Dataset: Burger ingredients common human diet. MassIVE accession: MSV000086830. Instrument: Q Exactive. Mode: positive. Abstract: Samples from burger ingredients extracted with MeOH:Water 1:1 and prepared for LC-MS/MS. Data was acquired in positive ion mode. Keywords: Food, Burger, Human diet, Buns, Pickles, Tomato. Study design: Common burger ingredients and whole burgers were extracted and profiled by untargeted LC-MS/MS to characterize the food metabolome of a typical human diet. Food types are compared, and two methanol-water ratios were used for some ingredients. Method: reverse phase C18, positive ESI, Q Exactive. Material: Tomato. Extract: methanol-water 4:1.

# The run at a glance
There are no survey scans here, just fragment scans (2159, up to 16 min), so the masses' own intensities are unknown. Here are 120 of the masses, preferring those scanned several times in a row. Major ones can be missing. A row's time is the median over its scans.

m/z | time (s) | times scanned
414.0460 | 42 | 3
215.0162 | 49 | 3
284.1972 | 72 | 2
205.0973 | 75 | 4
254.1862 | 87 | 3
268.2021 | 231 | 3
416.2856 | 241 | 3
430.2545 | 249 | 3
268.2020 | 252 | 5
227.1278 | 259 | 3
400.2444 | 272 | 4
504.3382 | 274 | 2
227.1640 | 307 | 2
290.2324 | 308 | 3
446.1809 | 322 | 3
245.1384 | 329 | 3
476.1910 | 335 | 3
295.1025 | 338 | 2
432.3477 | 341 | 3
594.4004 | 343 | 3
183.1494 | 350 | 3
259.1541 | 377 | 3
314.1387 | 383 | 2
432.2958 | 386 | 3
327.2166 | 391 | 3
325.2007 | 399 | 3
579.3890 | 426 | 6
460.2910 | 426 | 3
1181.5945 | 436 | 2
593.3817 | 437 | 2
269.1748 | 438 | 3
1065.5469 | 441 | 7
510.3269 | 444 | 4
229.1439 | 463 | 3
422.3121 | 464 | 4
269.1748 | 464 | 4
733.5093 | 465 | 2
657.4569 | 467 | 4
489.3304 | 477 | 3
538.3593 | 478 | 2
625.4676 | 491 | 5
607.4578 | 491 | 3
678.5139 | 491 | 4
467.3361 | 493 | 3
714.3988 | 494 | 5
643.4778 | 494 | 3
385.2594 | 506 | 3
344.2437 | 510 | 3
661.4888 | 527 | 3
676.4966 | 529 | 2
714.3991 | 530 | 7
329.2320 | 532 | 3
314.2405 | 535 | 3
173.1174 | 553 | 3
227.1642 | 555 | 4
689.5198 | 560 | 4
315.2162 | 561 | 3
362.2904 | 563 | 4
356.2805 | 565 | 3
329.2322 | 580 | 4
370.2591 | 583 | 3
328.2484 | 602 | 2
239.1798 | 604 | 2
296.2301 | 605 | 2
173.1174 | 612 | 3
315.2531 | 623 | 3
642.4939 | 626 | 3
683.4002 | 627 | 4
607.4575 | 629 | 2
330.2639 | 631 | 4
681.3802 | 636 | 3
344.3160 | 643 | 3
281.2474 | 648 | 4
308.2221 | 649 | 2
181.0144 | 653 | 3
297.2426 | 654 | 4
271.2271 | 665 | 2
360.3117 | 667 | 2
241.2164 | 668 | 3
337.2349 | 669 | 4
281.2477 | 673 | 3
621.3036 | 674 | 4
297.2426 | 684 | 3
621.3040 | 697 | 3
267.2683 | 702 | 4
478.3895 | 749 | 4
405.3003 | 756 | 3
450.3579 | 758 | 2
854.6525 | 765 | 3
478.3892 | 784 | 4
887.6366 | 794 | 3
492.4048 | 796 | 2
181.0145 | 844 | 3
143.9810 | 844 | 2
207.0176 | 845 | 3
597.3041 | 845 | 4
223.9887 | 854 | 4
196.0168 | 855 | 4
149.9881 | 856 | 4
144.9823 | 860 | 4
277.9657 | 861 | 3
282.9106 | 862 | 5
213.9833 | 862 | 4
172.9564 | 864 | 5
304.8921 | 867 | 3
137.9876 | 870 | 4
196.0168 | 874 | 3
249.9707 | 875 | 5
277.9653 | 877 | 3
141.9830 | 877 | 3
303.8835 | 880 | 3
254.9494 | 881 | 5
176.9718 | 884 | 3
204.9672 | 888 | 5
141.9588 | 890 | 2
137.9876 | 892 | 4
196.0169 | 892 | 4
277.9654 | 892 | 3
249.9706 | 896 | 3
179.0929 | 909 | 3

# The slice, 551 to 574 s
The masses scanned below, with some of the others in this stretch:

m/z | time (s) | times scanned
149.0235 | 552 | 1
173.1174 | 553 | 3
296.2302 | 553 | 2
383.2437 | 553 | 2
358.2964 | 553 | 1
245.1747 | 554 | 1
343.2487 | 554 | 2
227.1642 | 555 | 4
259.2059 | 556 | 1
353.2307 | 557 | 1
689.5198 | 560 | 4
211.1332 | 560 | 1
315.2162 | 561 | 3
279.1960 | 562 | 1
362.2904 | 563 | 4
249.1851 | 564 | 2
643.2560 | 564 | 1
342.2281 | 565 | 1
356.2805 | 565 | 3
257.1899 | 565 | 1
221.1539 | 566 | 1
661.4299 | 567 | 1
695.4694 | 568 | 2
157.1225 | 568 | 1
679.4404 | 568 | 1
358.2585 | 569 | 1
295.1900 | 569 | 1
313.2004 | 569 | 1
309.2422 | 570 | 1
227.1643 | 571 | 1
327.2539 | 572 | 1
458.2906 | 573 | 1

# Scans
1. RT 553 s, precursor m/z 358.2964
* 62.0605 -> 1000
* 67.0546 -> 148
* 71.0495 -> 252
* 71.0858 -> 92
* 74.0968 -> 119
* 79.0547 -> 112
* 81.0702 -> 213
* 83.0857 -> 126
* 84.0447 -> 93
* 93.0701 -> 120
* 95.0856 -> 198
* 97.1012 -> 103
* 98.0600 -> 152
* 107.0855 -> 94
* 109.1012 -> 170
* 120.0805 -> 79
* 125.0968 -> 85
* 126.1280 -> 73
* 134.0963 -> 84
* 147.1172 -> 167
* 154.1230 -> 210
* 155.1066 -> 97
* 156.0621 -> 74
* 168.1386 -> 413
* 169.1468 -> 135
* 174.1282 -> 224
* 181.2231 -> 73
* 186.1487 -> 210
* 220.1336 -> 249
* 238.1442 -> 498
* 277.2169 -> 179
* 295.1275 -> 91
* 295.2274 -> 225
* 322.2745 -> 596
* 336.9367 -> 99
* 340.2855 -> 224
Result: Best ion formula, uncertain: C20H40NO4+.
Assigned peaks: 340.2855 C20H38NO3+ loss of H2O | 322.2745 C20H36NO2+ loss of 2 H2O | 295.2274 C18H31O3+ | 277.2169 C18H29O2+ | 186.1487 C10H20NO2+ | 174.1282 C12H16N+ | 168.1386 C10H18NO+ | 155.1066 C9H15O2+ | 154.1230 C9H16NO+ | 147.1172 C11H15+ | 134.0963 C9H12N+ | 126.1280 C8H16N+ | 125.0968 C8H13O+ | 120.0805 C8H10N+ | 109.1012 C8H13+ | 107.0855 C8H11+ | 98.0600 C5H8NO+ | 97.1012 C7H13+ | 95.0856 C7H11+ | 93.0701 C7H9+ | 84.0447 C4H6NO+ | 83.0857 C6H11+ | 81.0702 C6H9+ | 79.0547 C6H7+ | 74.0968 C4H12N+ | 71.0858 C5H11+ | 71.0495 C4H7O+ | 67.0546 C5H7+ | 62.0605 C2H8NO+

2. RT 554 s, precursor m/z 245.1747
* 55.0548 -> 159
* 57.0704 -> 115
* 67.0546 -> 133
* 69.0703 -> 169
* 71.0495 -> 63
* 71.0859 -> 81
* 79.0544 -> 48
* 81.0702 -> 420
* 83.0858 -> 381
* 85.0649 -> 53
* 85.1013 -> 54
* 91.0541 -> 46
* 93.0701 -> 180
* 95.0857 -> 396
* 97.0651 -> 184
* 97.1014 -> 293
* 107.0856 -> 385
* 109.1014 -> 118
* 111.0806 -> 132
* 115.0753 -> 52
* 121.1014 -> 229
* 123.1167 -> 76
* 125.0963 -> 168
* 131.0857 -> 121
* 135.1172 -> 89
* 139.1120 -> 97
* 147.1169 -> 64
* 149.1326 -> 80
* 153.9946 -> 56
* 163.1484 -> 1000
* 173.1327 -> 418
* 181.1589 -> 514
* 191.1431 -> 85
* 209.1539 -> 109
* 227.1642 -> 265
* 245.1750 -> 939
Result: [M+H]+ of Brassylic acid (C13H24O4); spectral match. O=C(O)CCCCCCCCCCCC(=O)O Shorthand FA 13:1;O2. Chain, branch and double-bond positions are not determined. Class: Lipids and lipid-like molecules > Fatty Acyls.
Assigned peaks: 245.1750 C13H25O4+ precursor | 227.1642 C13H23O3+ loss of H2O | 209.1539 C13H21O2+ loss of 2 H2O | 191.1431 C13H19O+ loss of 3 H2O | 181.1589 C12H21O+ loss of CH2O2 + H2O | 173.1327 C13H17+ | 163.1484 C12H19+ | 149.1326 C11H17+ | 147.1169 C11H15+ | 139.1120 C9H15O+ | 135.1172 C10H15+ | 131.0857 C10H11+ | 125.0963 C8H13O+ | 123.1167 C9H15+ | 115.0753 C6H11O2+ | 111.0806 C7H11O+ | 109.1014 C8H13+ | 107.0856 C8H11+ | 97.1014 C7H13+ | 97.0651 C6H9O+ | 95.0857 C7H11+ | 93.0701 C7H9+ | 91.0541 C7H7+ | 85.1013 C6H13+ | 85.0649 C5H9O+ | 83.0858 C6H11+ | 81.0702 C6H9+ | 79.0544 C6H7+ | 71.0859 C5H11+ | 71.0495 C4H7O+ | 69.0703 C5H9+ | 67.0546 C5H7+ | 57.0704 C4H9+ | 55.0548 C4H7+

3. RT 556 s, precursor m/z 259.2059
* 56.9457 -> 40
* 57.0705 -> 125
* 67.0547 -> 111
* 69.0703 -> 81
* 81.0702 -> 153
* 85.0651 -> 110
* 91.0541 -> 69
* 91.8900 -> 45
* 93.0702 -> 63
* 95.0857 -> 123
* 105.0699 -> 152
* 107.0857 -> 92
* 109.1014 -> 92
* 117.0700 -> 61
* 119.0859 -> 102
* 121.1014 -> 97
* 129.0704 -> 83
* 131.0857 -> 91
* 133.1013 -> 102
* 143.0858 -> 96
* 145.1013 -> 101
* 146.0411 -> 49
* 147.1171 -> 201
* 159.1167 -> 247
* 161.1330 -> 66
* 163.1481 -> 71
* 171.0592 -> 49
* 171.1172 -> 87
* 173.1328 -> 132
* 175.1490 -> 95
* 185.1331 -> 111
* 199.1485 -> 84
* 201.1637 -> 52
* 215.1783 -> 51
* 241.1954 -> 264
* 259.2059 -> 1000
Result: Composition C18H27O+; not identified further.
Assigned peaks: 259.2059 C18H27O+ precursor | 241.1954 C18H25+ loss of H2O | 201.1637 C15H21+ loss of C3H6O | 199.1485 C15H19+ loss of C3H8O | 185.1331 C14H17+ loss of C4H10O | 175.1490 C13H19+ loss of C5H8O | 173.1328 C13H17+ loss of C5H10O | 171.1172 C13H15+ loss of C5H12O | 163.1481 C12H19+ loss of C6H8O | 161.1330 C12H17+ loss of C6H10O | 159.1167 C12H15+ | 147.1171 C11H15+ | 145.1013 C11H13+ | 143.0858 C11H11+ | 131.0857 C10H11+ | 129.0704 C10H9+ | 119.0859 C9H11+ | 117.0700 C9H9+ | 109.1014 C8H13+ | 107.0857 C8H11+ | 105.0699 C8H9+ | 95.0857 C7H11+ | 93.0702 C7H9+ | 91.0541 C7H7+ | 85.0651 C5H9O+ | 81.0702 C6H9+ | 69.0703 C5H9+ | 67.0547 C5H7+ | 57.0705 C4H9+

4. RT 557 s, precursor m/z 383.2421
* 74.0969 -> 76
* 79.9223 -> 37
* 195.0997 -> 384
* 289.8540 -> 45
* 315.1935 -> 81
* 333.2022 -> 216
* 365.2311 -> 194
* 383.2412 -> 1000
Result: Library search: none. Formula: undetermined. Neutral losses: H2O to 365.2311. Low-mass fragments fit 74.0969 C4H12N+.

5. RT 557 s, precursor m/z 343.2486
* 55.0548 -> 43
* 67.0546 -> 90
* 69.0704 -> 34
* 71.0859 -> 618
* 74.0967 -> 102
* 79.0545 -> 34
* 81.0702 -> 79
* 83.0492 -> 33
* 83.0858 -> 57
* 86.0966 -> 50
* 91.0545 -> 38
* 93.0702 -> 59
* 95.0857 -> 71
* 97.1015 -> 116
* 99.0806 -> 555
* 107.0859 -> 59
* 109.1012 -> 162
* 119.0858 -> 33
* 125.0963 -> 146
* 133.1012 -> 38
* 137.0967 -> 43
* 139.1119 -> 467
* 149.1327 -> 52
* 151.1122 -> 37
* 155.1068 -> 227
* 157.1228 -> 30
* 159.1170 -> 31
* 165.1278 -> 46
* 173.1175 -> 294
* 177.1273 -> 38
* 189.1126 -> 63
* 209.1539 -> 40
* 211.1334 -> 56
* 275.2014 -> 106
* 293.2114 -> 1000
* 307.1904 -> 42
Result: C19H35O5+; most likely C19H34O5 as [M+H]+. No structure assigned. This scan alone may not settle the call.
Assigned peaks: 293.2114 C18H29O3+ | 275.2014 C18H27O2+ | 211.1334 C12H19O3+ | 189.1126 C9H17O4+ | 173.1175 C9H17O3+ | 165.1278 C11H17O+ | 155.1068 C9H15O2+ | 149.1327 C11H17+ | 139.1119 C9H15O+ | 137.0967 C9H13O+ | 125.0963 C8H13O+ | 109.1012 C8H13+ | 107.0859 C8H11+ | 99.0806 C6H11O+ | 97.1015 C7H13+ | 95.0857 C7H11+ | 93.0702 C7H9+ | 83.0858 C6H11+ | 81.0702 C6H9+ | 71.0859 C5H11+ | 67.0546 C5H7+ | 55.0548 C4H7+

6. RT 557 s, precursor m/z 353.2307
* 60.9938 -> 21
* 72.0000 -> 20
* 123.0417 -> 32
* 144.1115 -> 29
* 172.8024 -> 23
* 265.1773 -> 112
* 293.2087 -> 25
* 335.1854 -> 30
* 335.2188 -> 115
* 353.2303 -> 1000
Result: C18H34NaO5+; most likely C18H34O5 as [M+Na]+. No structure assigned. This scan alone may not settle the call.
Assigned peaks: 353.2303 C18H34NaO5+ precursor | 335.2188 C18H32NaO4+ loss of H2O | 293.2087 C16H30NaO3+ loss of C2H4O2 | 265.1773 C14H26NaO3+ loss of C4H8O2 | 123.0417 C5H8NaO2+

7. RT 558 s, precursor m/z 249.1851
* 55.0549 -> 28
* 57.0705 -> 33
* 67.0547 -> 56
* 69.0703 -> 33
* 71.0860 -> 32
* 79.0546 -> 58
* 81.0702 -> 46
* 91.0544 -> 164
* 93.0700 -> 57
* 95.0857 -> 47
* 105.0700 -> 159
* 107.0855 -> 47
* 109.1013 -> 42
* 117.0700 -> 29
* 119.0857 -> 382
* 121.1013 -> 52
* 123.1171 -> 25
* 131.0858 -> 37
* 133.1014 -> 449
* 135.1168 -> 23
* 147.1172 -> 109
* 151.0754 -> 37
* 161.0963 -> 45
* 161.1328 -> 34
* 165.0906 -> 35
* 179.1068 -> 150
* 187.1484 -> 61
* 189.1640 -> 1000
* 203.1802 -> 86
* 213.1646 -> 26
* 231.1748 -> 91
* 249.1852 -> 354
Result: Composition C16H25O2+; not identified further.
Assigned peaks: 249.1852 C16H25O2+ precursor | 231.1748 C16H23O+ loss of H2O | 203.1802 C15H23+ loss of CH2O2 | 189.1640 C14H21+ loss of C2H4O2 | 187.1484 C14H19+ loss of C2H6O2 | 179.1068 C11H15O2+ loss of C5H10 | 161.0963 C11H13O+ loss of C5H12O | 147.1172 C11H15+ | 119.0857 C9H11+ | 109.1013 C8H13+ | 107.0855 C8H11+ | 105.0700 C8H9+ | 95.0857 C7H11+ | 93.0700 C7H9+ | 91.0544 C7H7+ | 81.0702 C6H9+ | 79.0546 C6H7+ | 67.0547 C5H7+

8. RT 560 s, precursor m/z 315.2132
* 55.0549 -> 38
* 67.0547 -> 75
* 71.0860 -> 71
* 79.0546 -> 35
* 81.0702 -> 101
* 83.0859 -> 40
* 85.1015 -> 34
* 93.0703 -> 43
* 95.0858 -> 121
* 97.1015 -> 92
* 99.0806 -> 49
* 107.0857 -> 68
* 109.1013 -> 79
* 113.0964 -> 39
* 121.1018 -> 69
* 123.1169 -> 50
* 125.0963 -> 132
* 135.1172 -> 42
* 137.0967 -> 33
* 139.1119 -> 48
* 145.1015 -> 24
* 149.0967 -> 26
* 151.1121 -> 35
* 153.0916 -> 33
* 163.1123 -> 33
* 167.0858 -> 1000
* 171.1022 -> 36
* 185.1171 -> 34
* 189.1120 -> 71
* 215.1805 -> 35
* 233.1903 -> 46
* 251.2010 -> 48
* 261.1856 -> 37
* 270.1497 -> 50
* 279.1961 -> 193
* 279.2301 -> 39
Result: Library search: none. Formula: undetermined. Low-mass fragments fit 109.1013 C8H13+, 107.0857 C8H11+, 97.1015 C7H13+, 95.0858 C7H11+, 81.0702 C6H9+, 71.0860 C5H11+, 67.0547 C5H7+.

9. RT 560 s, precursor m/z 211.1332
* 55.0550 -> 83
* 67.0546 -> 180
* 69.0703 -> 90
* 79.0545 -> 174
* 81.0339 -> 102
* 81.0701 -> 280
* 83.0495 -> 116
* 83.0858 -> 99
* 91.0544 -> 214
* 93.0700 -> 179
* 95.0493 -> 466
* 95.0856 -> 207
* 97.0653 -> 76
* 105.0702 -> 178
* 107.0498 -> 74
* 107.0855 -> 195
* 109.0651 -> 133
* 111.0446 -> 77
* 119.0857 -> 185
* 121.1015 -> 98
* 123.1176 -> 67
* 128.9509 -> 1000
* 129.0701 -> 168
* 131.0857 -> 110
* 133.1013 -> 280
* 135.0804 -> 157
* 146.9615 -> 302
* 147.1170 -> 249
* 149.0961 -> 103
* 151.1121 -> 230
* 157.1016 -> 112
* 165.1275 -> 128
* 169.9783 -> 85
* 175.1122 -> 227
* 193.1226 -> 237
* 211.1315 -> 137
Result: C12H19O3+; most likely C12H18O3 as [M+H]+. No structure assigned.
Assigned peaks: 211.1315 C12H19O3+ precursor | 193.1226 C12H17O2+ loss of H2O | 175.1122 C12H15O+ loss of 2 H2O | 165.1275 C11H17O+ loss of CH2O2 | 157.1016 C12H13+ loss of 3 H2O | 151.1121 C10H15O+ loss of C2H4O2 | 149.0961 C10H13O+ loss of C2H6O2 | 147.1170 C11H15+ loss of CH2O2 + H2O | 135.0804 C9H11O+ loss of C3H8O2 | 131.0857 C10H11+ | 129.0701 C10H9+ | 123.1176 C9H15+ loss of C3H4O3 | 119.0857 C9H11+ loss of C3H8O3 | 111.0446 C6H7O2+ | 109.0651 C7H9O+ | 107.0855 C8H11+ | 107.0498 C7H7O+ | 105.0702 C8H9+ | 97.0653 C6H9O+ | 95.0856 C7H11+ | 95.0493 C6H7O+ | 93.0700 C7H9+ | 91.0544 C7H7+ | 83.0858 C6H11+ | 83.0495 C5H7O+ | 81.0701 C6H9+ | 81.0339 C5H5O+ | 79.0545 C6H7+ | 69.0703 C5H9+ | 67.0546 C5H7+ | 55.0550 C4H7+
Structure candidates for C12H18O3 [M+H]+, most likely first: 2-furan-octanoic acid, O=C(O)CCCCCCCc1ccco1, p=38% | other, p=62%

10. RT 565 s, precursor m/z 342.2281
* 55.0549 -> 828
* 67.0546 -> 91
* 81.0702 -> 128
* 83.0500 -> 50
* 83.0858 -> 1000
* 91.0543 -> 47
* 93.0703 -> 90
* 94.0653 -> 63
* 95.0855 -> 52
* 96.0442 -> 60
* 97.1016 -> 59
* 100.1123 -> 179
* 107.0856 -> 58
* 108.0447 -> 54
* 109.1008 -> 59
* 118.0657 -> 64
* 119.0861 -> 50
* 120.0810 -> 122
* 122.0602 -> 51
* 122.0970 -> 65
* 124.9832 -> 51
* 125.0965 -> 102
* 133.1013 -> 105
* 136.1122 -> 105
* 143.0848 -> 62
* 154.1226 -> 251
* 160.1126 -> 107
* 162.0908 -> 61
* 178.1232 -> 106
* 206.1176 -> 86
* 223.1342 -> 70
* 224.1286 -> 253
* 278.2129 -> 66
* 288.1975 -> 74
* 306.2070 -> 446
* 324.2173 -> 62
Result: C18H32NO5+; most likely C18H31NO5 as [M+H]+. No structure assigned.
Assigned peaks: 324.2173 C18H30NO4+ loss of H2O | 306.2070 C18H28NO3+ loss of 2 H2O | 278.2129 C17H28NO2+ loss of CH2O2 + H2O | 224.1286 C12H18NO3+ | 178.1232 C11H16NO+ | 162.0908 C10H12NO+ | 160.1126 C11H14N+ | 154.1226 C9H16NO+ | 143.0848 C11H11+ | 136.1122 C9H14N+ | 125.0965 C8H13O+ | 122.0970 C8H12N+ | 122.0602 C7H8NO+ | 120.0810 C8H10N+ | 119.0861 C9H11+ | 118.0657 C8H8N+ | 109.1008 C8H13+ | 108.0447 C6H6NO+ | 107.0856 C8H11+ | 100.1123 C6H14N+ | 97.1016 C7H13+ | 96.0442 C5H6NO+ | 95.0855 C7H11+ | 94.0653 C6H8N+ | 93.0703 C7H9+ | 91.0543 C7H7+ | 83.0858 C6H11+ | 83.0500 C5H7O+ | 81.0702 C6H9+ | 67.0546 C5H7+ | 55.0549 C4H7+

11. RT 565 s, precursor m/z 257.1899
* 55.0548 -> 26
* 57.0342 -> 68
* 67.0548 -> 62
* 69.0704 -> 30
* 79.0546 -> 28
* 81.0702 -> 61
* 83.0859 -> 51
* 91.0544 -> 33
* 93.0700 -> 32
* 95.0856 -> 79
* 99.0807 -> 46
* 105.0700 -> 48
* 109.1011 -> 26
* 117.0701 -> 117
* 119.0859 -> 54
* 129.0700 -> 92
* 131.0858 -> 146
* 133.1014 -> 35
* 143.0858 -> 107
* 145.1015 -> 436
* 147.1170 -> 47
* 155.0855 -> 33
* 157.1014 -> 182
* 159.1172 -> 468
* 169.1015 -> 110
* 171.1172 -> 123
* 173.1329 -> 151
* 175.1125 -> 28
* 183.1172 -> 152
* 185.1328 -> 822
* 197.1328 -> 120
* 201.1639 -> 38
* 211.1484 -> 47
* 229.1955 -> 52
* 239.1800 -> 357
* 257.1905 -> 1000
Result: Composition C18H25O+; not identified further.
Assigned peaks: 257.1905 C18H25O+ precursor | 239.1800 C18H23+ loss of H2O | 229.1955 C17H25+ loss of CO | 211.1484 C16H19+ loss of C2H6O | 201.1639 C15H21+ loss of C3H4O | 197.1328 C15H17+ loss of C3H8O | 185.1328 C14H17+ loss of C4H8O | 183.1172 C14H15+ loss of C4H10O | 173.1329 C13H17+ loss of C5H8O | 171.1172 C13H15+ loss of C5H10O | 169.1015 C13H13+ loss of C5H12O | 159.1172 C12H15+ loss of C6H10O | 157.1014 C12H13+ | 155.0855 C12H11+ | 147.1170 C11H15+ | 145.1015 C11H13+ | 143.0858 C11H11+ | 131.0858 C10H11+ | 129.0700 C10H9+ | 119.0859 C9H11+ | 117.0701 C9H9+ | 105.0700 C8H9+ | 99.0807 C6H11O+ | 95.0856 C7H11+ | 91.0544 C7H7+ | 83.0859 C6H11+ | 81.0702 C6H9+ | 67.0548 C5H7+ | 57.0342 C3H5O+

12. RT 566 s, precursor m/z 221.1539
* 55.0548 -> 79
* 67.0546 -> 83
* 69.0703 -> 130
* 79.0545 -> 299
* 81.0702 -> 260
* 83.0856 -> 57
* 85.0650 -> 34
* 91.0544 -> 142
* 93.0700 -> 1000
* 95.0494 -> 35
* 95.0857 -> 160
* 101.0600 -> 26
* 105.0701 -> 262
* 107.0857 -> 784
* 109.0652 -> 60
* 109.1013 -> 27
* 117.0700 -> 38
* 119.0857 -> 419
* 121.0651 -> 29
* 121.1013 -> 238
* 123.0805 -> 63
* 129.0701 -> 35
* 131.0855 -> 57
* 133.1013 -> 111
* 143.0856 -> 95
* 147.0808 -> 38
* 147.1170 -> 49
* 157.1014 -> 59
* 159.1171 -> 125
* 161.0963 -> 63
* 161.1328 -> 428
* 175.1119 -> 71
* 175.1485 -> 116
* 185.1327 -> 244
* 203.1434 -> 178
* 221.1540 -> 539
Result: Level 3: related to the [M+H-H2O]+ ion of 7-methylidene-10-oxo-4-propan-2-ylundec-5-enoic acid, C=C(C=CC(CCC(=O)O)C(C)C)CCC(C)=O, with -CH2 (-14.0157 Da). Ion formula C14H21O2+. The link is tentative.
Assigned peaks: 221.1540 C14H21O2+ precursor | 203.1434 C14H19O+ loss of H2O | 185.1327 C14H17+ loss of 2 H2O | 175.1485 C13H19+ loss of CH2O2 | 175.1119 C12H15O+ loss of C2H6O | 161.1328 C12H17+ loss of C2H4O2 | 161.0963 C11H13O+ loss of C3H8O | 159.1171 C12H15+ loss of C2H6O2 | 157.1014 C12H13+ | 147.1170 C11H15+ loss of C3H6O2 | 147.0808 C10H11O+ loss of C4H10O | 143.0856 C11H11+ | 131.0855 C10H11+ loss of C4H10O2 | 123.0805 C8H11O+ loss of C6H10O | 119.0857 C9H11+ | 117.0700 C9H9+ | 109.1013 C8H13+ | 109.0652 C7H9O+ | 107.0857 C8H11+ | 105.0701 C8H9+ | 101.0600 C5H9O2+ | 95.0857 C7H11+ | 95.0494 C6H7O+ | 93.0700 C7H9+ | 91.0544 C7H7+ | 85.0650 C5H9O+ | 81.0702 C6H9+ | 79.0545 C6H7+ | 69.0703 C5H9+ | 67.0546 C5H7+ | 55.0548 C4H7+

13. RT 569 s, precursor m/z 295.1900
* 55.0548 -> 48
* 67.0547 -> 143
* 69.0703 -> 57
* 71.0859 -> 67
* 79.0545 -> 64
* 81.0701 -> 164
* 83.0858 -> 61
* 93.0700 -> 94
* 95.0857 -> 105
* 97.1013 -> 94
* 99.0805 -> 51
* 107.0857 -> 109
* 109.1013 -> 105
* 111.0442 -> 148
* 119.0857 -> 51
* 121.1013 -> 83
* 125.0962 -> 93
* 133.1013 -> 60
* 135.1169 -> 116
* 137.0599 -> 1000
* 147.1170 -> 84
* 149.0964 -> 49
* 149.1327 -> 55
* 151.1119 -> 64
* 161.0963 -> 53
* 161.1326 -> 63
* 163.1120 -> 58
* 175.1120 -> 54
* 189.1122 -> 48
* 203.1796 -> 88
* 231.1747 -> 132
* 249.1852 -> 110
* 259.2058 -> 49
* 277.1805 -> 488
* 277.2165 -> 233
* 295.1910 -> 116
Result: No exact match. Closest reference: FA 18:2;O3 ([M+H-2H2O]+ 293.2111), shifted by +1.9793 (+O -CH2). That gives C17H27O4+. The scaffold is a hypothesis.
Assigned peaks: 295.1910 C17H27O4+ precursor | 277.1805 C17H25O3+ loss of H2O | 249.1852 C16H25O2+ loss of CH2O2 | 231.1747 C16H23O+ loss of CH2O2 + H2O | 189.1122 C9H17O4+ | 175.1120 C12H15O+ | 163.1120 C11H15O+ | 161.1326 C12H17+ | 161.0963 C11H13O+ | 151.1119 C10H15O+ | 149.1327 C11H17+ | 149.0964 C10H13O+ | 147.1170 C11H15+ | 137.0599 C8H9O2+ | 135.1169 C10H15+ | 125.0962 C8H13O+ | 119.0857 C9H11+ | 111.0442 C6H7O2+ | 109.1013 C8H13+ | 107.0857 C8H11+ | 99.0805 C6H11O+ | 97.1013 C7H13+ | 95.0857 C7H11+ | 93.0700 C7H9+ | 83.0858 C6H11+ | 81.0701 C6H9+ | 79.0545 C6H7+ | 69.0703 C5H9+ | 67.0547 C5H7+ | 55.0548 C4H7+

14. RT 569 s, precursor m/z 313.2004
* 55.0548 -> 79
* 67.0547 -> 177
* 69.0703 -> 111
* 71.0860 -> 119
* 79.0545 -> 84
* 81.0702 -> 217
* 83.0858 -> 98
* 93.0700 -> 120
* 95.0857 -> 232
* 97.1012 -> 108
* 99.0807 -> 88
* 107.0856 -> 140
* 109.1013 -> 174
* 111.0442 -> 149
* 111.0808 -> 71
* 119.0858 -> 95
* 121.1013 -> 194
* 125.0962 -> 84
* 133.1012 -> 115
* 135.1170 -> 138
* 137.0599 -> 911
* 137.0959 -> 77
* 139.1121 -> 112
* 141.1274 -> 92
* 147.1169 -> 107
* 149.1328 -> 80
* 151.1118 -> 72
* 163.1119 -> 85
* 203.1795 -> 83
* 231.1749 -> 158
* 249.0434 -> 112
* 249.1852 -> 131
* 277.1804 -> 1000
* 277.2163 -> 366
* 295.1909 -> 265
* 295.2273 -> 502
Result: C17H29O5+; most likely C17H28O5 as [M+H]+. No structure assigned.
Assigned peaks: 295.1909 C17H27O4+ loss of H2O | 277.1804 C17H25O3+ loss of 2 H2O | 249.1852 C16H25O2+ loss of CH2O2 + H2O | 231.1749 C16H23O+ | 203.1795 C15H23+ | 163.1119 C11H15O+ | 151.1118 C10H15O+ | 149.1328 C11H17+ | 147.1169 C11H15+ | 141.1274 C9H17O+ | 139.1121 C9H15O+ | 137.0959 C9H13O+ | 137.0599 C8H9O2+ | 135.1170 C10H15+ | 125.0962 C8H13O+ | 119.0858 C9H11+ | 111.0808 C7H11O+ | 111.0442 C6H7O2+ | 109.1013 C8H13+ | 107.0856 C8H11+ | 99.0807 C6H11O+ | 97.1012 C7H13+ | 95.0857 C7H11+ | 93.0700 C7H9+ | 83.0858 C6H11+ | 81.0702 C6H9+ | 79.0545 C6H7+ | 71.0860 C5H11+ | 69.0703 C5H9+ | 67.0547 C5H7+ | 55.0548 C4H7+

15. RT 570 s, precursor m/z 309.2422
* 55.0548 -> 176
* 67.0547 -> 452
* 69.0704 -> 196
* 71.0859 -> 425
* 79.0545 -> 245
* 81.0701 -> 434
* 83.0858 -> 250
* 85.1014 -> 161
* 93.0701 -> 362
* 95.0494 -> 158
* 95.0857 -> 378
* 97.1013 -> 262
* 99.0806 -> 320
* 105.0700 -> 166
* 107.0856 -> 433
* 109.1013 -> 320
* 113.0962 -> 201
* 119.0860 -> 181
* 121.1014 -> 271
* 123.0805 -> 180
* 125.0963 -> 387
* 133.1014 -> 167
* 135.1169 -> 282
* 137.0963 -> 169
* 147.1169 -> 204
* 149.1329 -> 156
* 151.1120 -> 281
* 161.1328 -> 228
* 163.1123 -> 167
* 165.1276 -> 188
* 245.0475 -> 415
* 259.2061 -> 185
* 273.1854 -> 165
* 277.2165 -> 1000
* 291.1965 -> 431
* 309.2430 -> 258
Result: Composition C19H33O3+; not identified further. Class: Fatty Acyls.
Assigned peaks: 309.2430 C19H33O3+ precursor | 277.2165 C18H29O2+ loss of CH4O | 259.2061 C18H27O+ | 165.1276 C11H17O+ | 163.1123 C11H15O+ | 161.1328 C12H17+ | 151.1120 C10H15O+ | 149.1329 C11H17+ | 147.1169 C11H15+ | 137.0963 C9H13O+ | 135.1169 C10H15+ | 125.0963 C8H13O+ | 123.0805 C8H11O+ | 119.0860 C9H11+ | 113.0962 C7H13O+ | 109.1013 C8H13+ | 107.0856 C8H11+ | 105.0700 C8H9+ | 99.0806 C6H11O+ | 97.1013 C7H13+ | 95.0857 C7H11+ | 95.0494 C6H7O+ | 93.0701 C7H9+ | 85.1014 C6H13+ | 83.0858 C6H11+ | 81.0701 C6H9+ | 79.0545 C6H7+ | 71.0859 C5H11+ | 69.0704 C5H9+ | 67.0547 C5H7+ | 55.0548 C4H7+

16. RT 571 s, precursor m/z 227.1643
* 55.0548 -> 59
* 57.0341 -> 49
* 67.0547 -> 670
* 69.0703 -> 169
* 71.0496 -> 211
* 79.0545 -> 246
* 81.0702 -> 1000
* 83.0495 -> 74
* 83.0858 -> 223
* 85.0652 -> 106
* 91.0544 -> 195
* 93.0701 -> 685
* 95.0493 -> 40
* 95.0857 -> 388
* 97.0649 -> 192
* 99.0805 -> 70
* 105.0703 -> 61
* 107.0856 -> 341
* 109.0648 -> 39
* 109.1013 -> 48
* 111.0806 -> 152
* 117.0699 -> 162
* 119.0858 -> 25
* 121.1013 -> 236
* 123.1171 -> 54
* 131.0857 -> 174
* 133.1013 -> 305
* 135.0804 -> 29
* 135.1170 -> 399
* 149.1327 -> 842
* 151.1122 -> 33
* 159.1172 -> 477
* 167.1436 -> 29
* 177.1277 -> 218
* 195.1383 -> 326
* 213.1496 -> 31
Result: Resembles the [M+H-H2O]+ spectrum of Dodecanedioic acid (O=C(O)CCCCCCCCCCC(=O)O, m/z 213.1485); the precursor differs by +CH2. That gives C13H23O3+. The scaffold is a hypothesis.
Assigned peaks: 167.1436 C11H19O+ loss of C2H4O2 | 159.1172 C12H15+ | 149.1327 C11H17+ loss of C2H6O3 | 135.1170 C10H15+ loss of C3H8O3 | 131.0857 C10H11+ | 123.1171 C9H15+ | 119.0858 C9H11+ | 117.0699 C9H9+ | 111.0806 C7H11O+ | 109.1013 C8H13+ | 107.0856 C8H11+ | 105.0703 C8H9+ | 99.0805 C6H11O+ | 97.0649 C6H9O+ | 95.0857 C7H11+ | 93.0701 C7H9+ | 91.0544 C7H7+ | 85.0652 C5H9O+ | 83.0858 C6H11+ | 83.0495 C5H7O+ | 81.0702 C6H9+ | 79.0545 C6H7+ | 71.0496 C4H7O+ | 69.0703 C5H9+ | 67.0547 C5H7+ | 57.0341 C3H5O+ | 55.0548 C4H7+

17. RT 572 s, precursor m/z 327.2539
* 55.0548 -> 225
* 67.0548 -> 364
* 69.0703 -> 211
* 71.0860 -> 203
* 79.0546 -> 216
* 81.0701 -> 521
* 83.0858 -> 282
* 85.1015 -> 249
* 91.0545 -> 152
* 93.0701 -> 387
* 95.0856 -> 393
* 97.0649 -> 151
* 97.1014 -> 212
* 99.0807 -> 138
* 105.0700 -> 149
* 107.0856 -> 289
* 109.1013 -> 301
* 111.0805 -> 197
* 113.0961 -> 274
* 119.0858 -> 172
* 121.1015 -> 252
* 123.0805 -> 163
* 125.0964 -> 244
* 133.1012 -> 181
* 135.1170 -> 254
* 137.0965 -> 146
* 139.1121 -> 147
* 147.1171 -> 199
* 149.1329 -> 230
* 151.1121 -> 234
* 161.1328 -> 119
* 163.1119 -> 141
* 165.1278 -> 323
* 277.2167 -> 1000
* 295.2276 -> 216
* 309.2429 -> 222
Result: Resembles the [M+H-H2O]+ spectrum of FA 18:1;O methyl ester (m/z 295.2632); the precursor differs by +O2. Ion formula C19H35O4+. Most simply two more oxygens, position undetermined. The scaffold is a hypothesis.
Assigned peaks: 295.2276 C18H31O3+ loss of CH4O | 277.2167 C18H29O2+ | 165.1278 C11H17O+ | 161.1328 C12H17+ | 151.1121 C10H15O+ | 149.1329 C11H17+ | 147.1171 C11H15+ | 139.1121 C9H15O+ | 137.0965 C9H13O+ | 135.1170 C10H15+ | 125.0964 C8H13O+ | 119.0858 C9H11+ | 111.0805 C7H11O+ | 109.1013 C8H13+ | 107.0856 C8H11+ | 105.0700 C8H9+ | 97.1014 C7H13+ | 97.0649 C6H9O+ | 95.0856 C7H11+ | 93.0701 C7H9+ | 91.0545 C7H7+ | 85.1015 C6H13+ | 83.0858 C6H11+ | 81.0701 C6H9+ | 79.0546 C6H7+ | 71.0860 C5H11+ | 69.0703 C5H9+ | 67.0548 C5H7+ | 55.0548 C4H7+

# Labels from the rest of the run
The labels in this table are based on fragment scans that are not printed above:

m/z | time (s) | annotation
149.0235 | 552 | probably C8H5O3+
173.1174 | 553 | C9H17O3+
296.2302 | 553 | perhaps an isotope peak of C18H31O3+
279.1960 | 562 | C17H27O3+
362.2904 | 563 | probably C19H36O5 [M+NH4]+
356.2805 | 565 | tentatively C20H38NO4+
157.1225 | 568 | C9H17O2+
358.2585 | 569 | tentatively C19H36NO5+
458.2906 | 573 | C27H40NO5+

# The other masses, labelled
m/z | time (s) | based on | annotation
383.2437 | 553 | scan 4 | unassigned
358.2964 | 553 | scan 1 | tentatively C20H40NO4+
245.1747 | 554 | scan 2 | putatively Brassylic acid or an isomer, C13H24O4 [M+H]+, usually a lab contaminant
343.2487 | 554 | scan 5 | probably C19H34O5 [M+H]+
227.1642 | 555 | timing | probably [M+H-H2O]+ of the molecule that gives 245.1747 (putatively Brassylic acid or an isomer), usually a lab contaminant
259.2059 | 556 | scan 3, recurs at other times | C18H27O+ (perhaps background, or a peak's tail)
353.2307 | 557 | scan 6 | probably C18H34O5 [M+Na]+
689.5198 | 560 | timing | probably [2M+H]+ of the molecule that gives 362.2904 (C19H36O5)
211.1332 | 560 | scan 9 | probably C12H18O3 [M+H]+
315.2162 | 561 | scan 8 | unassigned
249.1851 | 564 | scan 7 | C16H25O2+
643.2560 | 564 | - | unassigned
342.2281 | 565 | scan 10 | probably C18H31NO5 [M+H]+
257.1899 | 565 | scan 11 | C18H25O+
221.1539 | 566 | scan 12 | C14H21O2+
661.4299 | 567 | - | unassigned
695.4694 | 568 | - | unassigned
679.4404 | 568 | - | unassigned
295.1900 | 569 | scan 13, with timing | probably [M+H-H2O]+ of the molecule that gives 313.2004 (C17H28O5)
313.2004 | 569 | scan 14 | probably C17H28O5 [M+H]+
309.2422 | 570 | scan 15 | C19H33O3+
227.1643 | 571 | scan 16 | C13H23O3+
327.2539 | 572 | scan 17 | C19H35O4+

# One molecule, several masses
- At 554 s, 2 masses probably come from one molecule, putatively Brassylic acid or an isomer (C13H24O4), usually a lab contaminant: 245.1747 [M+H]+ and 227.1642 [M+H-H2O]+.
- At 563 s, 2 masses probably come from one molecule, C19H36O5: 362.2904 [M+NH4]+ and 689.5198 [2M+H]+.
- At 569 s, 2 masses probably come from one molecule, C17H28O5: 313.2004 [M+H]+ and 295.1900 [M+H-H2O]+.